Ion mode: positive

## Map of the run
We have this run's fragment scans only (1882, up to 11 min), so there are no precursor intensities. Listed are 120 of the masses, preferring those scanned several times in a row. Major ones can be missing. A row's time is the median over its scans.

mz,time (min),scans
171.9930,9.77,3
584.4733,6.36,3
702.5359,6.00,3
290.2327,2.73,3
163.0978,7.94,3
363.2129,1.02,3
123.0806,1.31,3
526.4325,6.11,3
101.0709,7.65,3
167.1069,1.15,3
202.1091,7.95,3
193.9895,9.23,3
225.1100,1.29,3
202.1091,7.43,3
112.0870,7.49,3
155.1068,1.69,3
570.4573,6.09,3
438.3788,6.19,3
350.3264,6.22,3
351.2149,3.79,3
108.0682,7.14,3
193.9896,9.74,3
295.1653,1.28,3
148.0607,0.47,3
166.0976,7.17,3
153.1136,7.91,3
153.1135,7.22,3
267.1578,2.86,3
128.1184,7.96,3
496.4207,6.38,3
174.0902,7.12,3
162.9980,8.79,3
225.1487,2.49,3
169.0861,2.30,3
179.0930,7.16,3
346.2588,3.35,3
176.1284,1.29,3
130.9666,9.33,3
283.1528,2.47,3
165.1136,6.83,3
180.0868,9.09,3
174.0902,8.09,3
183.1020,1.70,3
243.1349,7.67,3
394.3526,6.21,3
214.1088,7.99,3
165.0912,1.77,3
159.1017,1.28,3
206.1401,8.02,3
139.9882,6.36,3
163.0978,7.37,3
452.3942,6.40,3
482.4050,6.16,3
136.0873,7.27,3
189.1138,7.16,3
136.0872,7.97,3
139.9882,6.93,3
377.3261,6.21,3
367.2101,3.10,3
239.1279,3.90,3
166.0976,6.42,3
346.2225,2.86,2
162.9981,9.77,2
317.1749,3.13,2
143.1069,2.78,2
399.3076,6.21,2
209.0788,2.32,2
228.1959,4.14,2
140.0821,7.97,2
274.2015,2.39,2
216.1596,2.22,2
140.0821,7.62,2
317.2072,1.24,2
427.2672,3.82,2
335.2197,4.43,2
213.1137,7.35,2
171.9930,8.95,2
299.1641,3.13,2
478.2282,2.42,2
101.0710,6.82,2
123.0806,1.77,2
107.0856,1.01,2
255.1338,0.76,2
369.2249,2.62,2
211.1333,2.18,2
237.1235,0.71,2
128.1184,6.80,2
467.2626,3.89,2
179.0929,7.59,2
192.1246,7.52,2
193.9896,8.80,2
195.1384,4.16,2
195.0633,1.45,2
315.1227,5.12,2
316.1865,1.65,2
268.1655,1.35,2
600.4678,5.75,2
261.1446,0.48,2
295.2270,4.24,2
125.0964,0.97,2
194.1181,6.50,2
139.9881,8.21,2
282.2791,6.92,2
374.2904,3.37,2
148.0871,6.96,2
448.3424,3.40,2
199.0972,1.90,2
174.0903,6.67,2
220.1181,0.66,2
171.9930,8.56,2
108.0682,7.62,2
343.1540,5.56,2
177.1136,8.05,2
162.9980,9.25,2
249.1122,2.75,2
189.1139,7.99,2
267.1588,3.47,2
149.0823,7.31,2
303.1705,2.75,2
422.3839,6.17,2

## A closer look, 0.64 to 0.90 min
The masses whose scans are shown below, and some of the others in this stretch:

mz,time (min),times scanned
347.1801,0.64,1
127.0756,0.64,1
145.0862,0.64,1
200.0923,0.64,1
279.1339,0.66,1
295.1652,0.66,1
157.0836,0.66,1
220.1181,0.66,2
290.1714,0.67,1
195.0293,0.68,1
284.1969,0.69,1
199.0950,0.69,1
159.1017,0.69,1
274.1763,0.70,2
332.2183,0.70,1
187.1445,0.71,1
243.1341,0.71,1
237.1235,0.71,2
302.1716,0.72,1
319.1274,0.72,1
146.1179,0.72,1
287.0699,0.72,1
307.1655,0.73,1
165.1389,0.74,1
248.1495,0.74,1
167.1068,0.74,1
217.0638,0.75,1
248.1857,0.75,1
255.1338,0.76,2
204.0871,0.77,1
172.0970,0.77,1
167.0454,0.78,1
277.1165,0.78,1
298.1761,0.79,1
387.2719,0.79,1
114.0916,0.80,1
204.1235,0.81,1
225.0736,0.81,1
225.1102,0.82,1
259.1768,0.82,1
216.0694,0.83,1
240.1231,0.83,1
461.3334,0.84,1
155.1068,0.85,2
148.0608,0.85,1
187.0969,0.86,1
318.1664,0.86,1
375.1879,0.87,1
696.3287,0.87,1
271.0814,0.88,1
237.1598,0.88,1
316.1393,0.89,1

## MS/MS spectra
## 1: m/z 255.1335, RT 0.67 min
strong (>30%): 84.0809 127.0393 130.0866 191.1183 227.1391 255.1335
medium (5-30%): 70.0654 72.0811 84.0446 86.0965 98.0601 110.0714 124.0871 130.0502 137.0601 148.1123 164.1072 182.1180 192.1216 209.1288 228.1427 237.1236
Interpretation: The ion is C12H19N2O4+. Estimated probability 0.96. Class: Carboxylic acids and derivatives.
Peak assignments: 70.0654 C4H8N+; 72.0811 C4H10N+; 84.0446 C4H6NO+; 84.0809 C5H10N+; 86.0965 C5H12N+; 98.0601 C5H8NO+; 127.0393 C6H7O3+; 130.0502 C5H8NO3+; 130.0866 C6H12NO2+; 137.0601 C8H9O2+; 148.1123 C10H14N+; 164.1072 C10H14NO+ (loss of C2H5NO3); 182.1180 C10H16NO2+ (loss of C2H3NO2); 191.1183 C11H15N2O+ (loss of CH2O2 + H2O); 209.1288 C11H17N2O2+ (loss of CH2O2); 227.1391 C11H19N2O3+ (loss of CO); 237.1236 C12H17N2O3+ (loss of H2O); 255.1335 C12H19N2O4+ (precursor)

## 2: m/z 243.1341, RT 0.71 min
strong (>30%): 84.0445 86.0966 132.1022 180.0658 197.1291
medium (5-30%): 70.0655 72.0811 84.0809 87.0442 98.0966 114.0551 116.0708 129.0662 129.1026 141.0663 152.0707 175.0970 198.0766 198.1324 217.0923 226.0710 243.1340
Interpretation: The ion is C11H19N2O4+. Estimated probability 1.00.
Peak assignments: 70.0655 C4H8N+; 72.0811 C4H10N+; 84.0445 C4H6NO+; 84.0809 C5H10N+; 86.0966 C5H12N+; 87.0442 C4H7O2+; 98.0966 C6H12N+; 114.0551 C5H8NO2+; 116.0708 C5H10NO2+; 129.0662 C5H9N2O2+; 129.1026 C6H13N2O+; 132.1022 C6H14NO2+; 141.0663 C6H9N2O2+; 152.0707 C8H10NO2+ (loss of C3H9NO2); 175.0970 C8H15O4+ (loss of C3H4N2); 180.0658 C9H10NO3+; 197.1291 C10H17N2O2+ (loss of CH2O2); 198.0766 C9H12NO4+ (loss of C2H7N); 243.1340 C11H19N2O4+ (precursor)

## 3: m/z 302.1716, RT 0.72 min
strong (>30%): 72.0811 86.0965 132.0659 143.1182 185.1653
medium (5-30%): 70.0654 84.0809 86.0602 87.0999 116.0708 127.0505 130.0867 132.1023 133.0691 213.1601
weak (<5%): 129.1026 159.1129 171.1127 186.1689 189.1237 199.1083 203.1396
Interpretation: C13H24N3O5+; most likely C13H23N3O5 as [M+H]+. No structure assigned. Estimated probability 0.97. Class: Carboxylic acids and derivatives.
Peak assignments: 70.0654 C4H8N+; 72.0811 C4H10N+; 84.0809 C5H10N+; 86.0602 C4H8NO+; 86.0965 C5H12N+; 116.0708 C5H10NO2+; 127.0505 C5H7N2O2+; 130.0867 C6H12NO2+; 132.0659 C5H10NO3+; 132.1023 C6H14NO2+; 143.1182 C7H15N2O+; 159.1129 C7H15N2O2+; 185.1653 C10H21N2O+; 199.1083 C9H15N2O3+; 213.1601 C11H21N2O2+ (loss of C2H3NO3)
Candidates for C13H23N3O5 [M+H]+, with the chance of each: 0.15 CCC(C)C(NC(=O)CN)C(=O)N1CC(O)CC1C(=O)O (in silico); 0.13 CC(C)CC(NC(=O)CN)C(=O)N1CC(O)CC1C(=O)O; 0.72 none of these

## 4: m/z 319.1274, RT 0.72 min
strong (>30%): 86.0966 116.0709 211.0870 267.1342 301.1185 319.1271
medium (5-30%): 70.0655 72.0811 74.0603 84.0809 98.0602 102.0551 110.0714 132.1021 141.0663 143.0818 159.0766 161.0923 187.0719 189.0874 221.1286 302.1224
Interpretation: Likely metal adduct ion. Estimated probability 0.55.

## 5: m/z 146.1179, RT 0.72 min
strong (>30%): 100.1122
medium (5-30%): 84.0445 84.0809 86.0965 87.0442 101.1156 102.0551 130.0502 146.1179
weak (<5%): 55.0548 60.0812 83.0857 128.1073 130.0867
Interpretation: The ion is C7H16NO2+. Estimated probability 1.00. Class: Carboxylic acids and derivatives.
Peak assignments: 84.0445 C4H6NO+; 84.0809 C5H10N+ (loss of C2H6O2); 86.0965 C5H12N+ (loss of C2H4O2); 87.0442 C4H7O2+ (loss of C3H9N); 100.1122 C6H14N+ (loss of CH2O2); 102.0551 C4H8NO2+ (loss of C3H8); 146.1179 C7H16NO2+ (precursor)

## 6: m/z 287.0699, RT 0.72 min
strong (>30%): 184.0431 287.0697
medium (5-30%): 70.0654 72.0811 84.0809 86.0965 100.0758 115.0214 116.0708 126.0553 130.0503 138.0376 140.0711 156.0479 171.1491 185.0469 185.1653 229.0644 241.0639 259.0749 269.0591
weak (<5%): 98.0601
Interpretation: Tentative composition C11H15N2O5S+. Estimated probability 0.74.
Peak assignments: 70.0654 C4H8N+; 72.0811 C4H10N+; 84.0809 C5H10N+; 86.0965 C5H12N+; 98.0601 C5H8NO+; 100.0758 C5H10NO+; 115.0214 C5H7OS+; 116.0708 C5H10NO2+; 126.0553 C6H8NO2+; 130.0503 C5H8NO3+; 138.0376 C7H8NS+; 140.0711 C7H10NO2+; 156.0479 C7H10NOS+; 184.0431 C8H10NO2S+; 229.0644 C9H13N2O3S+ (loss of C2H2O2); 241.0639 C10H13N2O3S+ (loss of CH2O2); 259.0749 C10H15N2O4S+ (loss of CO); 269.0591 C11H13N2O4S+ (loss of H2O); 287.0697 C11H15N2O5S+ (precursor)

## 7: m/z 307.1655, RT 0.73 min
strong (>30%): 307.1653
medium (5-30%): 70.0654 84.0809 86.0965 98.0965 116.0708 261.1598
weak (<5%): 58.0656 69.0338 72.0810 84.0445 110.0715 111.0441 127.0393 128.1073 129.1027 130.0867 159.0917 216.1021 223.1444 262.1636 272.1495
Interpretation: Tentative composition C16H23N2O4+. Estimated probability 0.74.
Peak assignments: 58.0656 C3H8N+; 69.0338 C4H5O+; 70.0654 C4H8N+; 72.0810 C4H10N+; 84.0445 C4H6NO+; 84.0809 C5H10N+; 86.0965 C5H12N+; 98.0965 C6H12N+; 111.0441 C6H7O2+; 116.0708 C5H10NO2+; 127.0393 C6H7O3+; 128.1073 C7H14NO+; 129.1027 C6H13N2O+; 130.0867 C6H12NO2+; 159.0917 C10H11N2+; 216.1021 C13H14NO2+ (loss of C3H9NO2); 223.1444 C12H19N2O2+ (loss of C4H4O2); 261.1598 C15H21N2O2+ (loss of CH2O2); 307.1653 C16H23N2O4+ (precursor)

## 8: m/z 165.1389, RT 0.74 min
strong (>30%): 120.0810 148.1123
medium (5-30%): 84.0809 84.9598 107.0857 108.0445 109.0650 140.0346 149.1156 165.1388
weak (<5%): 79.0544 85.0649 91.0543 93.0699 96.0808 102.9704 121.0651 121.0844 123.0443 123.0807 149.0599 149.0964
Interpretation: The ion is C10H17N2+. Estimated probability 0.99.
Peak assignments: 84.0809 C5H10N+ (loss of C5H7N); 93.0699 C7H9+ (loss of C3H8N2); 107.0857 C8H11+ (loss of C2H6N2); 120.0810 C8H10N+ (loss of C2H7N); 148.1123 C10H14N+ (loss of NH3); 165.1388 C10H17N2+ (precursor)
Candidates for C10H16N2 [M+H]+, with the chance of each: 0.14 2-(1-methylpyrrol-2-yl)piperidine, Cn1cccc1C1CCCCN1; 0.86 none of these

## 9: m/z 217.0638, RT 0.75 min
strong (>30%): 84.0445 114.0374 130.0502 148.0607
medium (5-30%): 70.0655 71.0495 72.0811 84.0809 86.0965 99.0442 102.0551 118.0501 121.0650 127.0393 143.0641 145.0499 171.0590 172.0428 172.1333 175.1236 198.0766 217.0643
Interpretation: Tentative composition C8H13N2O3S+. This scan alone may not settle the call. Estimated probability 0.74.
Peak assignments: 70.0655 C4H8N+; 71.0495 C4H7O+; 72.0811 C4H10N+; 84.0445 C4H6NO+; 84.0809 C5H10N+; 86.0965 C5H12N+; 99.0442 C5H7O2+; 102.0551 C4H8NO2+; 114.0374 C5H8NS+; 118.0501 C4H8NO3+ (loss of C4H5NS); 121.0650 C8H9O+ (loss of H4N2O2S); 127.0393 C6H7O3+ (loss of C2H6N2S); 130.0502 C5H8NO3+ (loss of C3H5NS); 143.0641 C6H11N2S+ (loss of C2H2O3); 171.0590 C7H11N2OS+ (loss of CH2O2); 172.0428 C7H10NO2S+ (loss of CH3NO); 217.0643 C8H13N2O3S+ (precursor)

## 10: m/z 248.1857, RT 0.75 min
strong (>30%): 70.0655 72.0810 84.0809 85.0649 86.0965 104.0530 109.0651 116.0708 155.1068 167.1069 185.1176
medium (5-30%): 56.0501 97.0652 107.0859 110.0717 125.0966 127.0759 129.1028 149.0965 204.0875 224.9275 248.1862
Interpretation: Tentative composition C12H26NO4+. Estimated probability 0.88.
Peak assignments: 56.0501 C3H6N+; 70.0655 C4H8N+; 72.0810 C4H10N+; 84.0809 C5H10N+; 85.0649 C5H9O+; 86.0965 C5H12N+; 97.0652 C6H9O+; 107.0859 C8H11+; 109.0651 C7H9O+; 116.0708 C5H10NO2+; 125.0966 C8H13O+; 127.0759 C7H11O2+; 149.0965 C10H13O+; 155.1068 C9H15O2+; 167.1069 C10H15O2+; 185.1176 C10H17O3+; 248.1862 C12H26NO4+ (precursor)

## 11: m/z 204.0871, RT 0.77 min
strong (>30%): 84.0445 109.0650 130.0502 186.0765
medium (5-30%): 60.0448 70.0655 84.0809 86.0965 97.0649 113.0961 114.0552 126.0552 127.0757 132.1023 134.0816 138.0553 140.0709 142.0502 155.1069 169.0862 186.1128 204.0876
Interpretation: The ion is C8H14NO5+. Estimated probability 0.95.
Peak assignments: 60.0448 C2H6NO+; 70.0655 C4H8N+; 84.0445 C4H6NO+; 84.0809 C5H10N+; 86.0965 C5H12N+; 97.0649 C6H9O+; 109.0650 C7H9O+ (loss of CH5NO4); 113.0961 C7H13O+ (loss of CHNO4); 114.0552 C5H8NO2+ (loss of C3H6O3); 126.0552 C6H8NO2+ (loss of C2H6O3); 127.0757 C7H11O2+ (loss of CH3NO3); 130.0502 C5H8NO3+ (loss of C3H6O2); 132.1023 C6H14NO2+ (loss of C2O3); 134.0816 C5H12NO3+ (loss of C3H2O2); 138.0553 C7H8NO2+; 140.0709 C7H10NO2+ (loss of CH2O2 + H2O); 142.0502 C6H8NO3+ (loss of C2H6O2); 186.0765 C8H12NO4+ (loss of H2O); 204.0876 C8H14NO5+ (precursor)

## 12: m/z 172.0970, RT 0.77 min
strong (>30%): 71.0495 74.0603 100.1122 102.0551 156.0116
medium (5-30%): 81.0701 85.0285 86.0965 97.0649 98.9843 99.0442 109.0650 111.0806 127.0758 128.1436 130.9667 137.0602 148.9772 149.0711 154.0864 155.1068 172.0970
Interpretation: C8H14NO3+; most likely C8H13NO3 as [M+H]+. No structure assigned. Estimated probability 0.93.
Peak assignments: 71.0495 C4H7O+; 74.0603 C3H8NO+ (loss of C5H6O2); 81.0701 C6H9+ (loss of C2H5NO3); 85.0285 C4H5O2+ (loss of C4H9NO); 86.0965 C5H12N+ (loss of C3H2O3); 97.0649 C6H9O+ (loss of C2H5NO2); 99.0442 C5H7O2+ (loss of C3H7NO); 100.1122 C6H14N+ (loss of C2O3); 102.0551 C4H8NO2+ (loss of C4H6O); 109.0650 C7H9O+ (loss of CH5NO2); 111.0806 C7H11O+ (loss of CH3NO2); 127.0758 C7H11O2+ (loss of CH3NO); 137.0602 C8H9O2+ (loss of H2O + NH3); 154.0864 C8H12NO2+ (loss of H2O); 172.0970 C8H14NO3+ (precursor)
Candidates for C8H13NO3 [M+H]+, with the chance of each: 0.25 C4-homoserine lactone, CCCC(=O)NC1CCOC1=O; 0.75 none of these

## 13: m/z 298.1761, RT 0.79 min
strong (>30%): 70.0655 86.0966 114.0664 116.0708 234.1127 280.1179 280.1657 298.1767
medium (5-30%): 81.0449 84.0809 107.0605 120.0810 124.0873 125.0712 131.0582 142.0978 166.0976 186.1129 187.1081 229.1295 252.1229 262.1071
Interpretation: Tentative composition C14H24N3O4+. Estimated probability 0.61.
Peak assignments: 70.0655 C4H8N+; 81.0449 C4H5N2+; 84.0809 C5H10N+; 86.0966 C5H12N+; 107.0605 C6H7N2+; 114.0664 C4H8N3O+; 116.0708 C5H10NO2+; 120.0810 C8H10N+; 124.0873 C6H10N3+; 125.0712 C6H9N2O+; 142.0978 C6H12N3O+; 166.0976 C8H12N3O+; 186.1129 C9H16NO3+; 187.1081 C8H15N2O3+; 234.1127 C13H16NO3+; 252.1229 C13H18NO4+ (loss of CH6N2); 280.1657 C14H22N3O3+ (loss of H2O); 298.1767 C14H24N3O4+ (precursor)

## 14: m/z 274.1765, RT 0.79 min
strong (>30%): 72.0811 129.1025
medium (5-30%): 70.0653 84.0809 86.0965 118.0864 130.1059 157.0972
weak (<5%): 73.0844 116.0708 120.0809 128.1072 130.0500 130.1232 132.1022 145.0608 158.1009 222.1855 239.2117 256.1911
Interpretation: C12H24N3O4+; most likely C12H23N3O4 as [M+H]+. No structure assigned. Estimated probability 0.97.
Peak assignments: 70.0653 C4H8N+; 72.0811 C4H10N+; 84.0809 C5H10N+; 86.0965 C5H12N+; 118.0864 C5H12NO2+; 129.1025 C6H13N2O+; 157.0972 C7H13N2O2+
Candidates for C12H23N3O4 [M+H]+, with the chance of each: 0.45 Gly-Val-Val, CC(C)C(NC(=O)C(NC(=O)CN)C(C)C)C(=O)O; 0.05 Val-Gly-Val, CC(C)C(N)C(=O)NCC(=O)NC(C(=O)O)C(C)C; 0.50 none of these

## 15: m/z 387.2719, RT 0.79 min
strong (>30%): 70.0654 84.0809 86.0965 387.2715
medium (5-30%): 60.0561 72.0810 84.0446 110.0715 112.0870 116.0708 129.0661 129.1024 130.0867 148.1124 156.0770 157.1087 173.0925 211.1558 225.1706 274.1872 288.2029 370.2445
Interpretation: C17H35N6O4+; most likely C17H34N6O4 as [M+H]+. No structure assigned. Estimated probability 0.93. Class: Polypeptides.
Peak assignments: 70.0654 C4H8N+; 72.0810 C4H10N+; 84.0446 C4H6NO+; 84.0809 C5H10N+; 86.0965 C5H12N+; 110.0715 C5H8N3+; 112.0870 C5H10N3+; 116.0708 C5H10NO2+; 129.0661 C5H9N2O2+; 129.1024 C6H13N2O+; 130.0867 C6H12NO2+; 148.1124 C10H14N+; 156.0770 C6H10N3O2+; 157.1087 C6H13N4O+; 173.0925 C7H13N2O3+; 211.1558 C10H19N4O+; 225.1706 C11H21N4O+; 274.1872 C11H24N5O3+; 288.2029 C12H26N5O3+ (loss of C5H9NO); 370.2445 C17H32N5O4+ (loss of NH3); 387.2715 C17H35N6O4+ (precursor)

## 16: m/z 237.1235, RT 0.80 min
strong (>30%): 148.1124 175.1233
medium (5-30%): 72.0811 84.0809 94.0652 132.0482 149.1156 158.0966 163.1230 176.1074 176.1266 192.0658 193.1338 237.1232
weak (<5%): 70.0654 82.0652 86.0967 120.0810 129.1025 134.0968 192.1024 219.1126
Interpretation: The ion is C12H17N2O3+. Estimated probability 1.00.
Peak assignments: 72.0811 C4H10N+; 82.0652 C5H8N+; 84.0809 C5H10N+; 94.0652 C6H8N+; 120.0810 C8H10N+; 134.0968 C9H12N+; 148.1124 C10H14N+ (loss of C2H3NO3); 158.0966 C11H12N+ (loss of CH5NO3); 163.1230 C10H15N2+ (loss of C2H2O3); 175.1233 C11H15N2+ (loss of CH2O3); 176.1074 C11H14NO+ (loss of CH3NO2); 192.0658 C10H10NO3+ (loss of C2H7N); 192.1024 C11H14NO2+ (loss of CH3NO); 193.1338 C11H17N2O+ (loss of CO2); 219.1126 C12H15N2O2+ (loss of H2O); 237.1232 C12H17N2O3+ (precursor)
Candidates for C12H18N2O4 [M+H-H2O]+, with the chance of each: 0.25 pyrraline, NC(CCCCn1c(C=O)ccc1CO)C(=O)O; 0.75 none of these

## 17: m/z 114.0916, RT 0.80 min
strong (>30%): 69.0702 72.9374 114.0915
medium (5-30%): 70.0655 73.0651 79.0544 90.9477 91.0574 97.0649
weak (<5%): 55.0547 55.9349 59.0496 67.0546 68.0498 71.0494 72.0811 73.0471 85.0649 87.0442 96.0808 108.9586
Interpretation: The ion is C6H12NO+. Estimated probability 1.00.
Peak assignments: 55.0547 C4H7+ (loss of C2H5NO); 69.0702 C5H9+ (loss of CH3NO); 70.0655 C4H8N+ (loss of C2H4O); 72.0811 C4H10N+ (loss of C2H2O); 73.0651 C4H9O+ (loss of C2H3N); 79.0544 C6H7+ (loss of H2O + NH3); 85.0649 C5H9O+ (loss of CH3N); 96.0808 C6H10N+ (loss of H2O); 97.0649 C6H9O+ (loss of NH3); 114.0915 C6H12NO+ (precursor)

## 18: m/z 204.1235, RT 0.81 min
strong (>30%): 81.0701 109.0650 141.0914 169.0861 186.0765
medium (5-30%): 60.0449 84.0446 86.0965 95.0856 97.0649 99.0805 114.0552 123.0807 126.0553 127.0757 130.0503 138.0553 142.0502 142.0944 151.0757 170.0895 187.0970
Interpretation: The ion is C9H18NO4+. Estimated probability 1.00.
Peak assignments: 81.0701 C6H9+; 95.0856 C7H11+; 97.0649 C6H9O+; 99.0805 C6H11O+; 109.0650 C7H9O+; 123.0807 C8H11O+; 127.0757 C7H11O2+ (loss of C2H7NO2); 141.0914 C8H13O2+ (loss of CH5NO2); 151.0757 C9H11O2+ (loss of 2 H2O + NH3); 169.0861 C9H13O3+ (loss of H2O + NH3); 187.0970 C9H15O4+ (loss of NH3)

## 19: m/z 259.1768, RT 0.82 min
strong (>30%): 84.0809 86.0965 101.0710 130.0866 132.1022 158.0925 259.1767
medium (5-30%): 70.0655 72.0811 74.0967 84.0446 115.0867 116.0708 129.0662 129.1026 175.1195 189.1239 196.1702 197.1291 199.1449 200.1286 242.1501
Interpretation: C11H23N4O3+; most likely C11H22N4O3 as [M+H]+. No structure assigned. Estimated probability 0.95.
Peak assignments: 70.0655 C4H8N+; 72.0811 C4H10N+; 74.0967 C4H12N+; 84.0446 C4H6NO+; 84.0809 C5H10N+; 86.0965 C5H12N+; 101.0710 C4H9N2O+; 115.0867 C5H11N2O+; 116.0708 C5H10NO2+; 129.0662 C5H9N2O2+; 129.1026 C6H13N2O+; 130.0866 C6H12NO2+; 132.1022 C6H14NO2+; 158.0925 C6H12N3O2+; 175.1195 C6H15N4O2+ (loss of C5H8O); 189.1239 C8H17N2O3+ (loss of C3H6N2); 197.1291 C10H17N2O2+ (loss of CH6N2O); 199.1449 C10H19N2O2+ (loss of CH4N2O); 200.1286 C10H18NO3+ (loss of CH5N3); 242.1501 C11H20N3O3+ (loss of NH3); 259.1767 C11H23N4O3+ (precursor)
Candidates for C11H22N4O3 [M+H]+, with the chance of each: 0.07 Arg-C5:0, CCCCC(=O)NC(CCCNC(=N)N)C(=O)O (in silico); 0.03 CC(C)CC(=O)NC(CCCNC(=N)N)C(=O)O (in silico); 0.90 none of these

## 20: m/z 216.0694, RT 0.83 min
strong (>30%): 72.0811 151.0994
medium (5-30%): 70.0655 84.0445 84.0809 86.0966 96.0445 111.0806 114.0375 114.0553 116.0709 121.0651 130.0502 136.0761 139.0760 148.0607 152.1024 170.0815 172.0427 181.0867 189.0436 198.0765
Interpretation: Tentative composition C9H14NO3S+. The call may need more than this one scan. Estimated probability 0.67.
Peak assignments: 70.0655 C4H8N+; 72.0811 C4H10N+; 84.0445 C4H6NO+; 84.0809 C5H10N+; 86.0966 C5H12N+; 96.0445 C5H6NO+; 111.0806 C7H11O+; 114.0375 C5H8NS+; 114.0553 C5H8NO2+; 116.0709 C5H10NO2+ (loss of C4H4OS); 121.0651 C8H9O+ (loss of CH5NO2S); 130.0502 C5H8NO3+ (loss of C4H6S); 136.0761 C8H10NO+ (loss of CH4O2S); 139.0760 C8H11O2+ (loss of CH3NOS); 151.0994 C9H13NO+•; 170.0815 C8H12NO3+ (loss of CH2S); 172.0427 C7H10NO2S+ (loss of C2H4O)

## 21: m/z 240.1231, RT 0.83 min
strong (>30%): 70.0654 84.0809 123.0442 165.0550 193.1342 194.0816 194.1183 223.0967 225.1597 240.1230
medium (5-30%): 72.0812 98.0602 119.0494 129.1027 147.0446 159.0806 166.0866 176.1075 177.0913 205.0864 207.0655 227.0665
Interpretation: The ion is C12H18NO4+. Estimated probability 1.00.
Peak assignments: 70.0654 C4H8N+; 72.0812 C4H10N+; 84.0809 C5H10N+; 98.0602 C5H8NO+; 119.0494 C8H7O+; 123.0442 C7H7O2+; 147.0446 C9H7O2+; 159.0806 C11H11O+; 165.0550 C9H9O3+ (loss of C3H9NO); 166.0866 C9H12NO2+ (loss of C3H6O2); 176.1075 C11H14NO+ (loss of CH2O2 + H2O); 177.0913 C11H13O2+ (loss of CH5NO2); 194.0816 C10H12NO3+ (loss of C2H6O); 194.1183 C11H16NO2+ (loss of CH2O2); 205.0864 C12H13O3+ (loss of H2O + NH3); 223.0967 C12H15O4+ (loss of NH3); 240.1230 C12H18NO4+ (precursor)

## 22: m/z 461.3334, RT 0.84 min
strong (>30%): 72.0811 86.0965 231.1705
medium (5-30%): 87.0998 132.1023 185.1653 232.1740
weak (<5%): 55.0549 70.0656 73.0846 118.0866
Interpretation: The ion is C22H45N4O6+. Estimated probability 0.98. Class: Carboxylic acids and derivatives.
Peak assignments: 72.0811 C4H10N+; 86.0965 C5H12N+; 118.0866 C5H12NO2+; 132.1023 C6H14NO2+; 185.1653 C10H21N2O+; 231.1705 C11H23N2O3+

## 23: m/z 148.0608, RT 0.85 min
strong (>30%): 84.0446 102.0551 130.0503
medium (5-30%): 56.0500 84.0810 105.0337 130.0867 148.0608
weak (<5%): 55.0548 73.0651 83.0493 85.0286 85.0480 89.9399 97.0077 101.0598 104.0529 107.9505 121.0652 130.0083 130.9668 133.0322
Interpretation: C5H9NO4, seen as [M+H]+; assigned to glutamic acid, NC(CCC(=O)O)C(=O)O. Estimated probability 0.91. Class: Carboxylic acids and derivatives.
Peak assignments: 56.0500 C3H6N+ (loss of C2H4O4); 84.0446 C4H6NO+ (loss of CH2O2 + H2O); 102.0551 C4H8NO2+ (loss of CH2O2); 130.0503 C5H8NO3+ (loss of H2O); 148.0608 C5H10NO4+ (precursor)
Candidates for C5H9NO4 [M+H]+, with the chance of each: 0.91 glutamic acid, NC(CCC(=O)O)C(=O)O; 0.09 none of these

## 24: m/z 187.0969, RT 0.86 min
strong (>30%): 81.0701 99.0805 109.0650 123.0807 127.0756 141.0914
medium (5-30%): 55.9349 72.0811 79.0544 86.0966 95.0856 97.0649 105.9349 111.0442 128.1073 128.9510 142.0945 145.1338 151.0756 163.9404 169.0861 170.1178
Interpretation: Level 4: C9H15O4+.
Peak assignments: 79.0544 C6H7+; 81.0701 C6H9+; 95.0856 C7H11+ (loss of C2H4O4); 97.0649 C6H9O+ (loss of C3H6O3); 99.0805 C6H11O+ (loss of C3H4O3); 109.0650 C7H9O+ (loss of C2H6O3); 111.0442 C6H7O2+ (loss of C3H8O2); 123.0807 C8H11O+ (loss of CH2O2 + H2O); 127.0756 C7H11O2+ (loss of C2H4O2); 141.0914 C8H13O2+ (loss of CH2O2); 151.0756 C9H11O2+ (loss of 2 H2O); 169.0861 C9H13O3+ (loss of H2O)

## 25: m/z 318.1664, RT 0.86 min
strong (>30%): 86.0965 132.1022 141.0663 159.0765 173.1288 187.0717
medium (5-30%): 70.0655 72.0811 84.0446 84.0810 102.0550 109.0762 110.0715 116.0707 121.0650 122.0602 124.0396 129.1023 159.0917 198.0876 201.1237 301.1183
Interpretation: C13H24N3O6+; most likely C13H23N3O6 as [M+H]+. No structure assigned. Estimated probability 0.97.
Peak assignments: 70.0655 C4H8N+; 72.0811 C4H10N+; 84.0446 C4H6NO+; 84.0810 C5H10N+; 86.0965 C5H12N+; 102.0550 C4H8NO2+; 109.0762 C6H9N2+; 110.0715 C5H8N3+; 116.0707 C5H10NO2+; 121.0650 C8H9O+; 122.0602 C7H8NO+; 124.0396 C6H6NO2+; 129.1023 C6H13N2O+; 132.1022 C6H14NO2+; 141.0663 C6H9N2O2+; 159.0765 C6H11N2O3+; 159.0917 C10H11N2+; 173.1288 C8H17N2O2+; 187.0717 C7H11N2O4+; 198.0876 C8H12N3O3+; 201.1237 C9H17N2O3+

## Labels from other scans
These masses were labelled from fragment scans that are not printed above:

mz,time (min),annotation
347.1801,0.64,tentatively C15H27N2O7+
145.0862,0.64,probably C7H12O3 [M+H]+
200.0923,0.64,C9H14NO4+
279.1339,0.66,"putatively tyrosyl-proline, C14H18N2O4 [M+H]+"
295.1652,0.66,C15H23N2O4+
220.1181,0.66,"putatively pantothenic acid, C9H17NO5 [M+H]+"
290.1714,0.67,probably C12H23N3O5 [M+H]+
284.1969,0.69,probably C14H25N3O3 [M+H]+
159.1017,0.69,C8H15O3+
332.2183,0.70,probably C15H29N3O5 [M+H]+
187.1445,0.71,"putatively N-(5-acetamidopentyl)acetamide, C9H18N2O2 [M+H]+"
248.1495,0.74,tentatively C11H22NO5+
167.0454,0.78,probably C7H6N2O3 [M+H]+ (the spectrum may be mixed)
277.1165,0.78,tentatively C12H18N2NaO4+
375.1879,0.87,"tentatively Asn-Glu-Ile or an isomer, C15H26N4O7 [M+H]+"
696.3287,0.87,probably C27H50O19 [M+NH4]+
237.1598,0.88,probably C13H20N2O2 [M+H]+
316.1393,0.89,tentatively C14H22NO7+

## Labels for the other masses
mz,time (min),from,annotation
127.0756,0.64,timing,probably [M+H-H2O]+ of the molecule that gives 145.0862 (C7H12O3)
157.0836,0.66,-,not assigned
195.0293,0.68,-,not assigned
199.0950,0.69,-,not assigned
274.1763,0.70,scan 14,probably C12H23N3O4 [M+H]+
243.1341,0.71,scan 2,C11H19N2O4+
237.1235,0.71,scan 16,C12H17N2O3+
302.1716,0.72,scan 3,probably C13H23N3O5 [M+H]+
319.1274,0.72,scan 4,probably a metal adduct ion
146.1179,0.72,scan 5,C7H16NO2+
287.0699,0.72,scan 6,tentatively C11H15N2O5S+
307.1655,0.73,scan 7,tentatively C16H23N2O4+
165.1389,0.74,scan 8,C10H17N2+
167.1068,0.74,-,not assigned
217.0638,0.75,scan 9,tentatively C8H13N2O3S+
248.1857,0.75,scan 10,tentatively C12H26NO4+
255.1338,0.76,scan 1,C12H19N2O4+
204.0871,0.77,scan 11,C8H14NO5+
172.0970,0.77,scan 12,probably C8H13NO3 [M+H]+
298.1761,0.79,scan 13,tentatively C14H24N3O4+
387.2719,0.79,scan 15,probably C17H34N6O4 [M+H]+
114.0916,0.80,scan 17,C6H12NO+
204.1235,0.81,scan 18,C9H18NO4+
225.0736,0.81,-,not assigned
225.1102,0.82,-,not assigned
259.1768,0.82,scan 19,probably C11H22N4O3 [M+H]+
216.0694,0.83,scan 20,tentatively C9H14NO3S+
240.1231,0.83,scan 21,C12H18NO4+
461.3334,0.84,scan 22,C22H45N4O6+
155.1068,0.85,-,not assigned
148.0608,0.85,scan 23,"glutamic acid, C5H9NO4 [M+H]+"
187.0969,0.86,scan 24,C9H15O4+
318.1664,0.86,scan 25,probably C13H23N3O6 [M+H]+
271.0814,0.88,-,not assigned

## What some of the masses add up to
- At 0.64 min, 2 masses probably come from one molecule, C7H12O3: 145.0862 [M+H]+ and 127.0756 [M+H-H2O]+.